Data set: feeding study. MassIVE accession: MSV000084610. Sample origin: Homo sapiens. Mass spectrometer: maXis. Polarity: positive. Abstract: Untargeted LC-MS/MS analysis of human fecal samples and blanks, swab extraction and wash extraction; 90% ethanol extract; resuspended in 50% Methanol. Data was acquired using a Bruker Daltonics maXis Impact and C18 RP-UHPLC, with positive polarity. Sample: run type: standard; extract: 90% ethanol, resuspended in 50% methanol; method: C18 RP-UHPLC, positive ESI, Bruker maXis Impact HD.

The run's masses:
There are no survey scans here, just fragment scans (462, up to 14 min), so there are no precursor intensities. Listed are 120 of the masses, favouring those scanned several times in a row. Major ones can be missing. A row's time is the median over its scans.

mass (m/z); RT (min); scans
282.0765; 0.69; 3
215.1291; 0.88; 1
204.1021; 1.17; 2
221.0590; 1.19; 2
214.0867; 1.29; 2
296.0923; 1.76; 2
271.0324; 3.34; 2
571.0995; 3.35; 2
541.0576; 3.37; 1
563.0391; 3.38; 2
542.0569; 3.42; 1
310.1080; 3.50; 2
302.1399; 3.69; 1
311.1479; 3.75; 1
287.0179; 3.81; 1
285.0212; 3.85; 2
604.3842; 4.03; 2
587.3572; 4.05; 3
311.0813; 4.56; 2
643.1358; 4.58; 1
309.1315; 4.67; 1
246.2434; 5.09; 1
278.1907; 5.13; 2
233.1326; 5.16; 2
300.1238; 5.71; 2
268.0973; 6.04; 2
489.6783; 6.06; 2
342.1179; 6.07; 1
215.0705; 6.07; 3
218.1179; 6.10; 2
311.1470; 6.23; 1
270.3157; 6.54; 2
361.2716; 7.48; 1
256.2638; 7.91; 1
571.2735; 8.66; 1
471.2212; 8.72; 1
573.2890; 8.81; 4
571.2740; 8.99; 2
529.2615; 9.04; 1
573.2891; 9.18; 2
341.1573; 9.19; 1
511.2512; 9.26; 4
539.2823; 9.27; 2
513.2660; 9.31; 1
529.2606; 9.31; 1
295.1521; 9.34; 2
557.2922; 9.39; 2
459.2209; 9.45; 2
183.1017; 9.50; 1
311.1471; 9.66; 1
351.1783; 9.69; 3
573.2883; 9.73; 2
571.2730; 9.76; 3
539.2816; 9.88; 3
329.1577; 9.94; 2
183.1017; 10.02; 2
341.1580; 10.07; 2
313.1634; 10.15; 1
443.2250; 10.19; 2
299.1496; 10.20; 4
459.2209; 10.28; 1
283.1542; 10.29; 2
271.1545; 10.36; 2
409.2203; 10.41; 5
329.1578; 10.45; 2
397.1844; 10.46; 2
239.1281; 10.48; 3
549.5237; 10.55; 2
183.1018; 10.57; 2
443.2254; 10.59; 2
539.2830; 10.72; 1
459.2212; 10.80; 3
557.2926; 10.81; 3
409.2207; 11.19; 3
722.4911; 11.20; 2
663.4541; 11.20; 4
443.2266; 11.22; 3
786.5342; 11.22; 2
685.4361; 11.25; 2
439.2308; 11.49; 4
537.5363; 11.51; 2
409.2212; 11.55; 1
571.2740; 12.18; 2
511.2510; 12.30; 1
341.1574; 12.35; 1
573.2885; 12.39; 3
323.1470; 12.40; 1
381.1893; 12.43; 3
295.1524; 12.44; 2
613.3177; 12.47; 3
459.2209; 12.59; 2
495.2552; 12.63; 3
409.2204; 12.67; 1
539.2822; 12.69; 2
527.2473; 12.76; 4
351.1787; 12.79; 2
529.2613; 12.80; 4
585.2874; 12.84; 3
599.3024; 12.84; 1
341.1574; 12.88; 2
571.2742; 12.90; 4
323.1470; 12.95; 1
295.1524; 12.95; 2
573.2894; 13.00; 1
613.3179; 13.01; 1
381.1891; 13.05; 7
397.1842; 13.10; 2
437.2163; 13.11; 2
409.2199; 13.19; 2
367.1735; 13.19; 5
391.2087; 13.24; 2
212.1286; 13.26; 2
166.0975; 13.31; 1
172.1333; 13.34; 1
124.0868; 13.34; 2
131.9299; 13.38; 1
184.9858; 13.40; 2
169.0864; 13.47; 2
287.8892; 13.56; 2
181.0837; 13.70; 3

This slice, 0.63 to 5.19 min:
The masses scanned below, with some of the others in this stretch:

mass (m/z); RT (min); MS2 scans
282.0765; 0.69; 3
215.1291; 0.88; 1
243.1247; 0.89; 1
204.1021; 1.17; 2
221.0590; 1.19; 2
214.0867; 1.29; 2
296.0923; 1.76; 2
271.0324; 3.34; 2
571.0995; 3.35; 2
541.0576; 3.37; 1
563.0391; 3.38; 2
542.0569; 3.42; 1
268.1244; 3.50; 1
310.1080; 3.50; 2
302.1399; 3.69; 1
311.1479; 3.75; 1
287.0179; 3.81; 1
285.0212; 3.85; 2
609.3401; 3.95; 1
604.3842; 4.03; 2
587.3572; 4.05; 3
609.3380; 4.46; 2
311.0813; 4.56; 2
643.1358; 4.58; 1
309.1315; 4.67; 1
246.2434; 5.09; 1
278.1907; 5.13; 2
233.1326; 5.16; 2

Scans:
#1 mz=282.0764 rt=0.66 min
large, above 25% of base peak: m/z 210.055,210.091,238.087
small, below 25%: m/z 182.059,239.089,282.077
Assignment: C16H12NO4+; most likely C16H11NO4 as [M+H]+. No structure assigned.
Assigned peaks:
182.059: C12H8NO+
210.055: C13H8NO2+ (loss of C3H4O2)
210.091: C14H12NO+ (loss of C2O3)
238.087: C15H12NO2+ (loss of CO2)
282.077: C16H12NO4+ precursor

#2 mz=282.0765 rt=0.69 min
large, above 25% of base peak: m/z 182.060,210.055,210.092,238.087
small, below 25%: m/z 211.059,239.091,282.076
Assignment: C16H12NO4+; most likely C16H11NO4 as [M+H]+. No structure assigned.
Assigned peaks:
182.060: C12H8NO+
210.055: C13H8NO2+ (loss of C3H4O2)
210.092: C14H12NO+ (loss of C2O3)
238.087: C15H12NO2+ (loss of CO2)
282.076: C16H12NO4+ precursor

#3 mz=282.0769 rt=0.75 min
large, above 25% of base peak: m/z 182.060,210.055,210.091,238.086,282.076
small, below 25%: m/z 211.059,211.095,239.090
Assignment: Ion formula probably C16H12NO4+.
Assigned peaks:
182.060: C12H8NO+
210.055: C13H8NO2+ (loss of C3H4O2)
210.091: C14H12NO+ (loss of C2O3)
238.086: C15H12NO2+ (loss of CO2)
282.076: C16H12NO4+ precursor

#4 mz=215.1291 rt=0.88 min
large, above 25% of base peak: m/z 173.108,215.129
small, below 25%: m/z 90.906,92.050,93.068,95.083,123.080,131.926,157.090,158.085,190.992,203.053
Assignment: Precursor ion composition C12H15N4+; no structure assigned.
Assigned peaks:
92.050: C6H6N+
93.068: C7H9+
173.108: C11H13N2+ (loss of CH2N2)
215.129: C12H15N4+ precursor

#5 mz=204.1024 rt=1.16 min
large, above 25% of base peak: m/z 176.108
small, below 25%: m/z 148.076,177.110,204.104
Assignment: Ion formula probably C12H14NO2+.
Assigned peaks:
148.076: C9H10NO+ (loss of C3H4O)
176.108: C11H14NO+ (loss of CO)
204.104: C12H14NO2+ precursor
Candidates for C12H13NO2 [M+H]+, with the chance of each:
1-ethyl-5-hydroxy-2-methylindole-3-carbaldehyde, CCn1c(C)c(C=O)c2cc(O)ccc21: 0.30
none of these: 0.70

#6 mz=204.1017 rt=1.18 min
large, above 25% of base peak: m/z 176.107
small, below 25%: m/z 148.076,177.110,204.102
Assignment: C12H14NO2+; most likely C12H13NO2 as [M+H]+. No structure assigned.
Assigned peaks:
148.076: C9H10NO+ (loss of C3H4O)
176.107: C11H14NO+ (loss of CO)
204.102: C12H14NO2+ precursor
Candidates for C12H13NO2 [M+H]+, with the chance of each:
1-ethyl-5-hydroxy-2-methylindole-3-carbaldehyde, CCn1c(C)c(C=O)c2cc(O)ccc21: 0.37
none of these: 0.63

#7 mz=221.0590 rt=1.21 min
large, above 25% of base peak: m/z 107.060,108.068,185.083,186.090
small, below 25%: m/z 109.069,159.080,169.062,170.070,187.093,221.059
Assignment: C10H10ClN4+; most likely C10H9ClN4 as [M+H]+. No structure assigned.
Assigned peaks:
107.060: C6H7N2+
170.070: C10H8N3+ (loss of H2ClN)
185.083: C10H9N4+ (loss of HCl)
221.059: C10H10ClN4+ precursor
Candidates for C10H9ClN4 [M+H]+, with the chance of each:
4-N-(6-chloropyridazin-3-yl)benzene-1,4-diamine, Nc1ccc(Nc2ccc(Cl)nn2)cc1: 0.29
4-N-(5-chloropyrimidin-2-yl)benzene-1,4-diamine, Nc1ccc(Nc2ncc(Cl)cn2)cc1: 0.04
Nc1ccc(Nc2nccc(Cl)n2)cc1 (in silico): 0.03
none of these: 0.64

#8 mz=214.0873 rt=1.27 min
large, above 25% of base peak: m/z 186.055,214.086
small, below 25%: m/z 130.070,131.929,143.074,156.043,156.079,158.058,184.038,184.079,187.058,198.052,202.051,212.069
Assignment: Mass differences fit C2H4 to 186.055. Tentative formulas, best first: C13H12NO2+, score 0.86. Under C13H12NO2+: fragment formulas: 186.055 C11H8NO2+, 184.038 C11H6NO2+, 156.043 C10H6NO+. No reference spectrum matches.

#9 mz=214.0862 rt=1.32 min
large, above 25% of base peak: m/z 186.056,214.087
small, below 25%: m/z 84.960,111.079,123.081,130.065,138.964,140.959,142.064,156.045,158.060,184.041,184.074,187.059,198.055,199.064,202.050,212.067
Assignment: C13H12NO2+; most likely C13H11NO2 as [M+H]+. No structure assigned.
Assigned peaks:
130.065: C9H8N+ (loss of C4H4O2)
142.064: C10H8N+ (loss of C3H4O2)
156.045: C10H6NO+ (loss of C3H6O)
158.060: C10H8NO+ (loss of C3H4O)
184.041: C11H6NO2+ (loss of C2H6)
186.056: C11H8NO2+ (loss of C2H4)
198.055: C12H8NO2+ (loss of CH4)
214.087: C13H12NO2+ precursor
Candidates for C13H11NO2 [M+H]+, with the chance of each:
O=Cc1cc2cccc3c2n(c1=O)CCC3: 0.32
none of these: 0.68

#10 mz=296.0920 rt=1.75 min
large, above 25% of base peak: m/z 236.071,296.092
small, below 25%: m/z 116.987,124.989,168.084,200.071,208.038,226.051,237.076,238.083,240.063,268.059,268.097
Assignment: Ion formula probably C17H14NO4+.
Assigned peaks:
200.071: C12H10NO2+ (loss of C5H4O2)
226.051: C13H8NO3+ (loss of C4H6O)
236.071: C15H10NO2+ (loss of C2H4O2)
268.059: C15H10NO4+ (loss of C2H4)
268.097: C16H14NO3+ (loss of CO)
296.092: C17H14NO4+ precursor

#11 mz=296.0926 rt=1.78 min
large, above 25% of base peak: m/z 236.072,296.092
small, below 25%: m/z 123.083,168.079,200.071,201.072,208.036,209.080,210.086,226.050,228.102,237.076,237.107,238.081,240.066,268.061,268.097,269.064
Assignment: Ion formula probably C17H14NO4+.
Assigned peaks:
168.079: C12H10N+
200.071: C12H10NO2+ (loss of C5H4O2)
226.050: C13H8NO3+ (loss of C4H6O)
236.072: C15H10NO2+ (loss of C2H4O2)
240.066: C14H10NO3+ (loss of C3H4O)
268.061: C15H10NO4+ (loss of C2H4)
268.097: C16H14NO3+ (loss of CO)
296.092: C17H14NO4+ precursor

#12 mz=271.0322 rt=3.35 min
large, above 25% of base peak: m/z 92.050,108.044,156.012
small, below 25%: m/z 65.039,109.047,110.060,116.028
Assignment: Neutral formula C9H10N4O2S2 ([M+H]+); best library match sulfamethizole, SMILES Cc1nnc(NS(=O)(=O)c2ccc(N)cc2)s1.
Assigned peaks:
65.039: C5H5+
92.050: C6H6N+ from *c1ccc(N)cc1
108.044: C6H6NO+
110.060: C6H8NO+
116.028: C3H6N3S+
156.012: C6H6NO2S+ from *S(=O)(=O)c1ccc(N)cc1

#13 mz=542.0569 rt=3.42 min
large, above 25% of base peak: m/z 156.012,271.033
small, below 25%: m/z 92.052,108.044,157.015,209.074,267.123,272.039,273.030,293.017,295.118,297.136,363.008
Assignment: Tentatively Cefminox, COC1(NC(=O)CSCC(N)C(=O)O)C(=O)N2C(C(=O)O)=C(CSc3nnnn3C)CSC21 or a related isomer (C16H21N7O7S3, [M+Na]+).
Assigned peaks:
92.052: C3H10NS+
108.044: C6H6NO+
Candidates for C16H21N7O7S3 [M+Na]+, with the chance of each:
Cefminox, COC1(NC(=O)CSCC(N)C(=O)O)C(=O)N2C(C(=O)O)=C(CSc3nnnn3C)CSC21: 0.42
none of these: 0.58

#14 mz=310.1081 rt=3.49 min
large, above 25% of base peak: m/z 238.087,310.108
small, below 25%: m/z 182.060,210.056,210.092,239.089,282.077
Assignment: Ion formula probably C18H16NO4+.
Assigned peaks:
182.060: C12H8NO+
210.056: C13H8NO2+
210.092: C14H12NO+
238.087: C15H12NO2+ (loss of C3H4O2)
282.077: C16H12NO4+ (loss of C2H4)
310.108: C18H16NO4+ precursor

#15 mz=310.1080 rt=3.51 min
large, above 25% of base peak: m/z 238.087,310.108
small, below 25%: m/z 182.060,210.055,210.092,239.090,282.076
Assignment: Ion formula probably C18H16NO4+.
Assigned peaks:
182.060: C12H8NO+
210.055: C13H8NO2+
210.092: C14H12NO+
238.087: C15H12NO2+ (loss of C3H4O2)
282.076: C16H12NO4+ (loss of C2H4)
310.108: C18H16NO4+ precursor

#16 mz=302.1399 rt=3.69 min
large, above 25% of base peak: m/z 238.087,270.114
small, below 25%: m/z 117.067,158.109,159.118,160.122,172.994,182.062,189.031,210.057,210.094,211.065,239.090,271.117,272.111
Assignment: C17H20NO4+; most likely C17H19NO4 as [M+H]+. No structure assigned.
Assigned peaks:
159.118: C12H15+
182.062: C12H8NO+
238.087: C15H12NO2+
270.114: C16H16NO3+ (loss of CH4O)
Candidates for C17H19NO4 [M+H]+, with the chance of each:
COC(=O)C1=C(C)NC(C)=C(C(=O)OC)C1c1ccccc1: 0.10
CCc1ccc(C2C(C(=O)OC)=CNC=C2C(=O)OC)cc1: 0.03
none of these: 0.87

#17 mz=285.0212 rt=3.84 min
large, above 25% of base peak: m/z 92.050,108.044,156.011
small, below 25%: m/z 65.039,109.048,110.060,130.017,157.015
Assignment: Neutral formula C10H9ClN4O2S ([M+H]+); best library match Sulfachloropyridazine, SMILES Nc1ccc(S(=O)(=O)Nc2ccc(Cl)nn2)cc1.
Assigned peaks:
65.039: C5H5+
92.050: C6H6N+ from *c1ccc(N)cc1
108.044: C6H6NO+
110.060: C6H8NO+
130.017: C4H5ClN3+ from *Nc1ccc(Cl)nn1
156.011: C6H6NO2S+ from *S(=O)(=O)c1ccc(N)cc1

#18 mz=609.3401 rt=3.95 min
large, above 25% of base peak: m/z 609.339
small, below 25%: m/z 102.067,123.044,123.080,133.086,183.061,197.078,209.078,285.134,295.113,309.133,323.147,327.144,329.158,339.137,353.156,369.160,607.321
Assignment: Ion formula probably C34H50NaO8+. Another ion of the same compound would help confirm this.
Assigned peaks:
285.134: C14H21O6+
353.156: C16H26NaO7+
609.339: C34H50NaO8+ precursor

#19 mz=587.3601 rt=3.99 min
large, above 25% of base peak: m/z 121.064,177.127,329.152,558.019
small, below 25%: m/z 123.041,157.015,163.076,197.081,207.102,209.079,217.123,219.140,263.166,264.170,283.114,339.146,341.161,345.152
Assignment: [M+H]+ of C34H50O8, probably Cc1cc(CCC(=O)OCCOCCOCCOC(=O)CCc2cc(C)c(O)c(C(C)(C)C)c2)cc(C(C)(C)C)c1O. Likely class: Benzene and substituted derivatives. This scan alone may not settle the call.
Assigned peaks:
157.015: C6H5O5+
163.076: C10H11O2+
177.127: C12H17O+ from *Cc1cc(C)c(O)c(C(C)(C)C)c1
207.102: C12H15O3+
217.123: C14H17O2+
219.140: C14H19O2+ from *C(=O)CCc1cc(C)c(O)c(C(C)(C)C)c1
263.166: C16H23O3+ from *CCOC(=O)CCc1cc(C)c(O)c(C(C)(C)C)c1
283.114: C21H15O+
339.146: C17H23O7+
341.161: C17H25O7+
345.152: C16H25O8+
Candidates for C34H50O8 [M+H]+, with the chance of each:
Cc1cc(CCC(=O)OCCOCCOCCOC(=O)CCc2cc(C)c(O)c(C(C)(C)C)c2)cc(C(C)(C)C)c1O: 0.73
none of these: 0.27

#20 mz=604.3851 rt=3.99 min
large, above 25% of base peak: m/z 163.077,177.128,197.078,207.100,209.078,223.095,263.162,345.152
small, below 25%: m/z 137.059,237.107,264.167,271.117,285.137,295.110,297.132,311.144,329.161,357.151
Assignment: Comes out with scan 19, and together they fit one molecule, C34H50O8, as [M+H]+ there and [M+NH4]+ here. The ion is then C34H54NO8+.
Assigned peaks:
163.077: C10H11O2+
177.128: C12H17O+
207.100: C12H15O3+
223.095: C12H15O4+
263.162: C16H23O3+
271.117: C13H19O6+
295.110: C22H15O+
297.132: C15H21O6+
311.144: C23H19O+
329.161: C16H25O7+
345.152: C16H25O8+
357.151: C17H25O8+

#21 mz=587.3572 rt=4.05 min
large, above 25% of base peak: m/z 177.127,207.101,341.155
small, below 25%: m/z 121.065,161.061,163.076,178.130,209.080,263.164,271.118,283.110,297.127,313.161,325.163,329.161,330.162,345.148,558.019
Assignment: [M+H]+ of C34H50O8, probably Cc1cc(CCC(=O)OCCOCCOCCOC(=O)CCc2cc(C)c(O)c(C(C)(C)C)c2)cc(C(C)(C)C)c1O. Likely class: Benzene and substituted derivatives.
Assigned peaks:
161.061: C10H9O2+
163.076: C10H11O2+
177.127: C12H17O+ from *Cc1cc(C)c(O)c(C(C)(C)C)c1
207.101: C12H15O3+
263.164: C16H23O3+ from *CCOC(=O)CCc1cc(C)c(O)c(C(C)(C)C)c1
271.118: C13H19O6+
283.110: C21H15O+
297.127: C22H17O+
325.163: C17H25O6+
329.161: C16H25O7+
Candidates for C34H50O8 [M+H]+, with the chance of each:
Cc1cc(CCC(=O)OCCOCCOCCOC(=O)CCc2cc(C)c(O)c(C(C)(C)C)c2)cc(C(C)(C)C)c1O: 0.79
none of these: 0.21

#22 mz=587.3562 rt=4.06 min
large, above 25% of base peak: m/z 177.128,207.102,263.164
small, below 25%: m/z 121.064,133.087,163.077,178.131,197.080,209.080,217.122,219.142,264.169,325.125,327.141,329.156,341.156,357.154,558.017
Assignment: [M+H]+ of C34H50O8, probably Cc1cc(CCC(=O)OCCOCCOCCOC(=O)CCc2cc(C)c(O)c(C(C)(C)C)c2)cc(C(C)(C)C)c1O. Likely class: Benzene and substituted derivatives. This scan alone may not settle the call.
Assigned peaks:
163.077: C10H11O2+
177.128: C12H17O+ from *Cc1cc(C)c(O)c(C(C)(C)C)c1
207.102: C12H15O3+
217.122: C14H17O2+
263.164: C16H23O3+ from *CCOC(=O)CCc1cc(C)c(O)c(C(C)(C)C)c1
327.141: C16H23O7+
329.156: C16H25O7+
357.154: C17H25O8+
Candidates for C34H50O8 [M+H]+, with the chance of each:
Cc1cc(CCC(=O)OCCOCCOCCOC(=O)CCc2cc(C)c(O)c(C(C)(C)C)c2)cc(C(C)(C)C)c1O: 0.73
none of these: 0.27

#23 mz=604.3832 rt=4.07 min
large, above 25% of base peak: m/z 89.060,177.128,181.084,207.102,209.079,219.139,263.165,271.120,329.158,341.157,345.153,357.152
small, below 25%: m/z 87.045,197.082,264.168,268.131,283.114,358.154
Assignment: Appears at about the same time as scan 19, and the two masses fit one molecule, C34H50O8, as [M+H]+ there and [M+NH4]+ here. That would make the ion C34H54NO8+.
Assigned peaks:
87.045: C4H7O2+
177.128: C12H17O+
207.102: C12H15O3+
219.139: C14H19O2+
263.165: C16H23O3+
268.131: C17H18NO2+
283.114: C21H15O+
329.158: C16H25O7+
341.157: C17H25O7+
345.153: C16H25O8+
357.152: C17H25O8+

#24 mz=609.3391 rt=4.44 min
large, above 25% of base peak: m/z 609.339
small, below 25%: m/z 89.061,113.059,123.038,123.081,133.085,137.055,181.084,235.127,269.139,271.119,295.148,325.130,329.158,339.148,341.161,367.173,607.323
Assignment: Fragments with one fitting formula: 89.061 C4H9O2+. Commonly read as 89.061 (polyethylene glycol unit), though other structures fit. Formula: undetermined. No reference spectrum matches.

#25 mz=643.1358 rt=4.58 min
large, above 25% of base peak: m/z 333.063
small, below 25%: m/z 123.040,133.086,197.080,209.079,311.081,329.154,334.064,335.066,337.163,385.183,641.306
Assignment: Ion formula C24H28N8NaO8S2+; adduct and structure open. Likely class: Benzene and substituted derivatives.
Assigned peaks:
133.086: C6H13O3+

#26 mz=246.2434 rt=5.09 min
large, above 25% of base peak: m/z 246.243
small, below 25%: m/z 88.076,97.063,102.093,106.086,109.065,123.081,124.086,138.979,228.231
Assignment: Ion formula C14H32NO2+; adduct and structure open.
Assigned peaks:
88.076: C4H10NO+
97.063: C6H9O+
106.086: C4H12NO2+
228.231: C14H30NO+ (loss of H2O)
246.243: C14H32NO2+ precursor
Candidates, with the chance of each:
2-[decyl(2-hydroxyethyl)amino]ethanol, CCCCCCCCCCN(CCO)CCO as [M+H]+: 0.45
Myristic acid, CCCCCCCCCCCCCC(=O)O as [M+NH4]+: 0.07
none of these: 0.48

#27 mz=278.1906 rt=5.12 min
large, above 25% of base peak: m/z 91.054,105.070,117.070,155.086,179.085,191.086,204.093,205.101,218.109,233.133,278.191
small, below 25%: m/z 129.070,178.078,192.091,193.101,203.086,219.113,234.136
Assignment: Ion formula C20H24N+; adduct and structure open.
Assigned peaks:
91.054: C7H7+
105.070: C8H9+
117.070: C9H9+
129.070: C10H9+
155.086: C12H11+
179.085: C14H11+ (loss of C6H13N)
191.086: C15H11+ (loss of C5H13N)
193.101: C15H13+ (loss of C5H11N)
205.101: C16H13+ (loss of C4H11N)
233.133: C18H17+ (loss of C2H7N)
278.191: C20H24N+ precursor

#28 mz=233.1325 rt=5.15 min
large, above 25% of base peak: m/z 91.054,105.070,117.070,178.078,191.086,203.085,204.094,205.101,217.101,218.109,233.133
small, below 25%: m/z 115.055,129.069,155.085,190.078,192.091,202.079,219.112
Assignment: Ion formula C18H17+; adduct and structure open. Likely class: Dibenzocycloheptenes.
Assigned peaks:
91.054: C7H7+
105.070: C8H9+
115.055: C9H7+
117.070: C9H9+
129.069: C10H9+
155.085: C12H11+ (loss of C6H6)
191.086: C15H11+ (loss of C3H6)
203.085: C16H11+ (loss of C2H6)
205.101: C16H13+ (loss of C2H4)
217.101: C17H13+ (loss of CH4)
233.133: C18H17+ precursor

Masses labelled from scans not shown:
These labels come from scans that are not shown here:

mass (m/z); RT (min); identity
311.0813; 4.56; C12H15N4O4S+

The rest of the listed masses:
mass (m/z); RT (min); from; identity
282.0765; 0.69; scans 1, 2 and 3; probably C16H11NO4 [M+H]+
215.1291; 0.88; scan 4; C12H15N4+
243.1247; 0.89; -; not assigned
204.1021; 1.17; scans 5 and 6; probably C12H13NO2 [M+H]+
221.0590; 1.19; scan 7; probably C10H9ClN4 [M+H]+
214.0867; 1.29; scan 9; probably C13H11NO2 [M+H]+
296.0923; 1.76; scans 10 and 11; tentatively C17H14NO4+
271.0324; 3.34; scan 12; putatively sulfamethizole, C9H10N4O2S2 [M+H]+, often an added standard
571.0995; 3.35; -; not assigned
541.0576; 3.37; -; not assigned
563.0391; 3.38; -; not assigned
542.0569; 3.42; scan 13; tentatively Cefminox or an isomer, C16H21N7O7S3 [M+Na]+
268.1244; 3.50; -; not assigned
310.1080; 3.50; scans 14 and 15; tentatively C18H16NO4+
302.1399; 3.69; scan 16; probably C17H19NO4 [M+H]+
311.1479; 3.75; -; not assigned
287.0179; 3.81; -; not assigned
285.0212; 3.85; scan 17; putatively Sulfachloropyridazine, C10H9ClN4O2S [M+H]+, often an added standard
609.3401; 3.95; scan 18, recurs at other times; tentatively C34H50NaO8+ (perhaps background, or a peak's tail)
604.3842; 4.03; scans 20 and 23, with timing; probably [M+NH4]+ of the molecule that gives 587.3572 (C34H50O8), usually a lab contaminant
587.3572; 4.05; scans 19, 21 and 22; likely Cc1cc(CCC(=O)OCCOCCOCCOC(=O)CCc2cc(C)c(O)c(C(C)(C)C)c2)cc(C(C)(C)C)c1O, C34H50O8 [M+H]+, usually a lab contaminant
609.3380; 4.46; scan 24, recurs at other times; not assigned (perhaps background, or a peak's tail)
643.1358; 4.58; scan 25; C24H28N8NaO8S2+
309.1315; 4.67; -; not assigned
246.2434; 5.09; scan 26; C14H32NO2+
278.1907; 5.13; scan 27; C20H24N+
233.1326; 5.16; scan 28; C18H17+

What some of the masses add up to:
- At 4.05 min, 2 masses probably come from one molecule, likely Cc1cc(CCC(=O)OCCOCCOCCOC(=O)CCc2cc(C)c(O)c(C(C)(C)C)c2)cc(C(C)(C)C)c1O (C34H50O8), usually a lab contaminant: 587.3572 [M+H]+ and 604.3842 [M+NH4]+.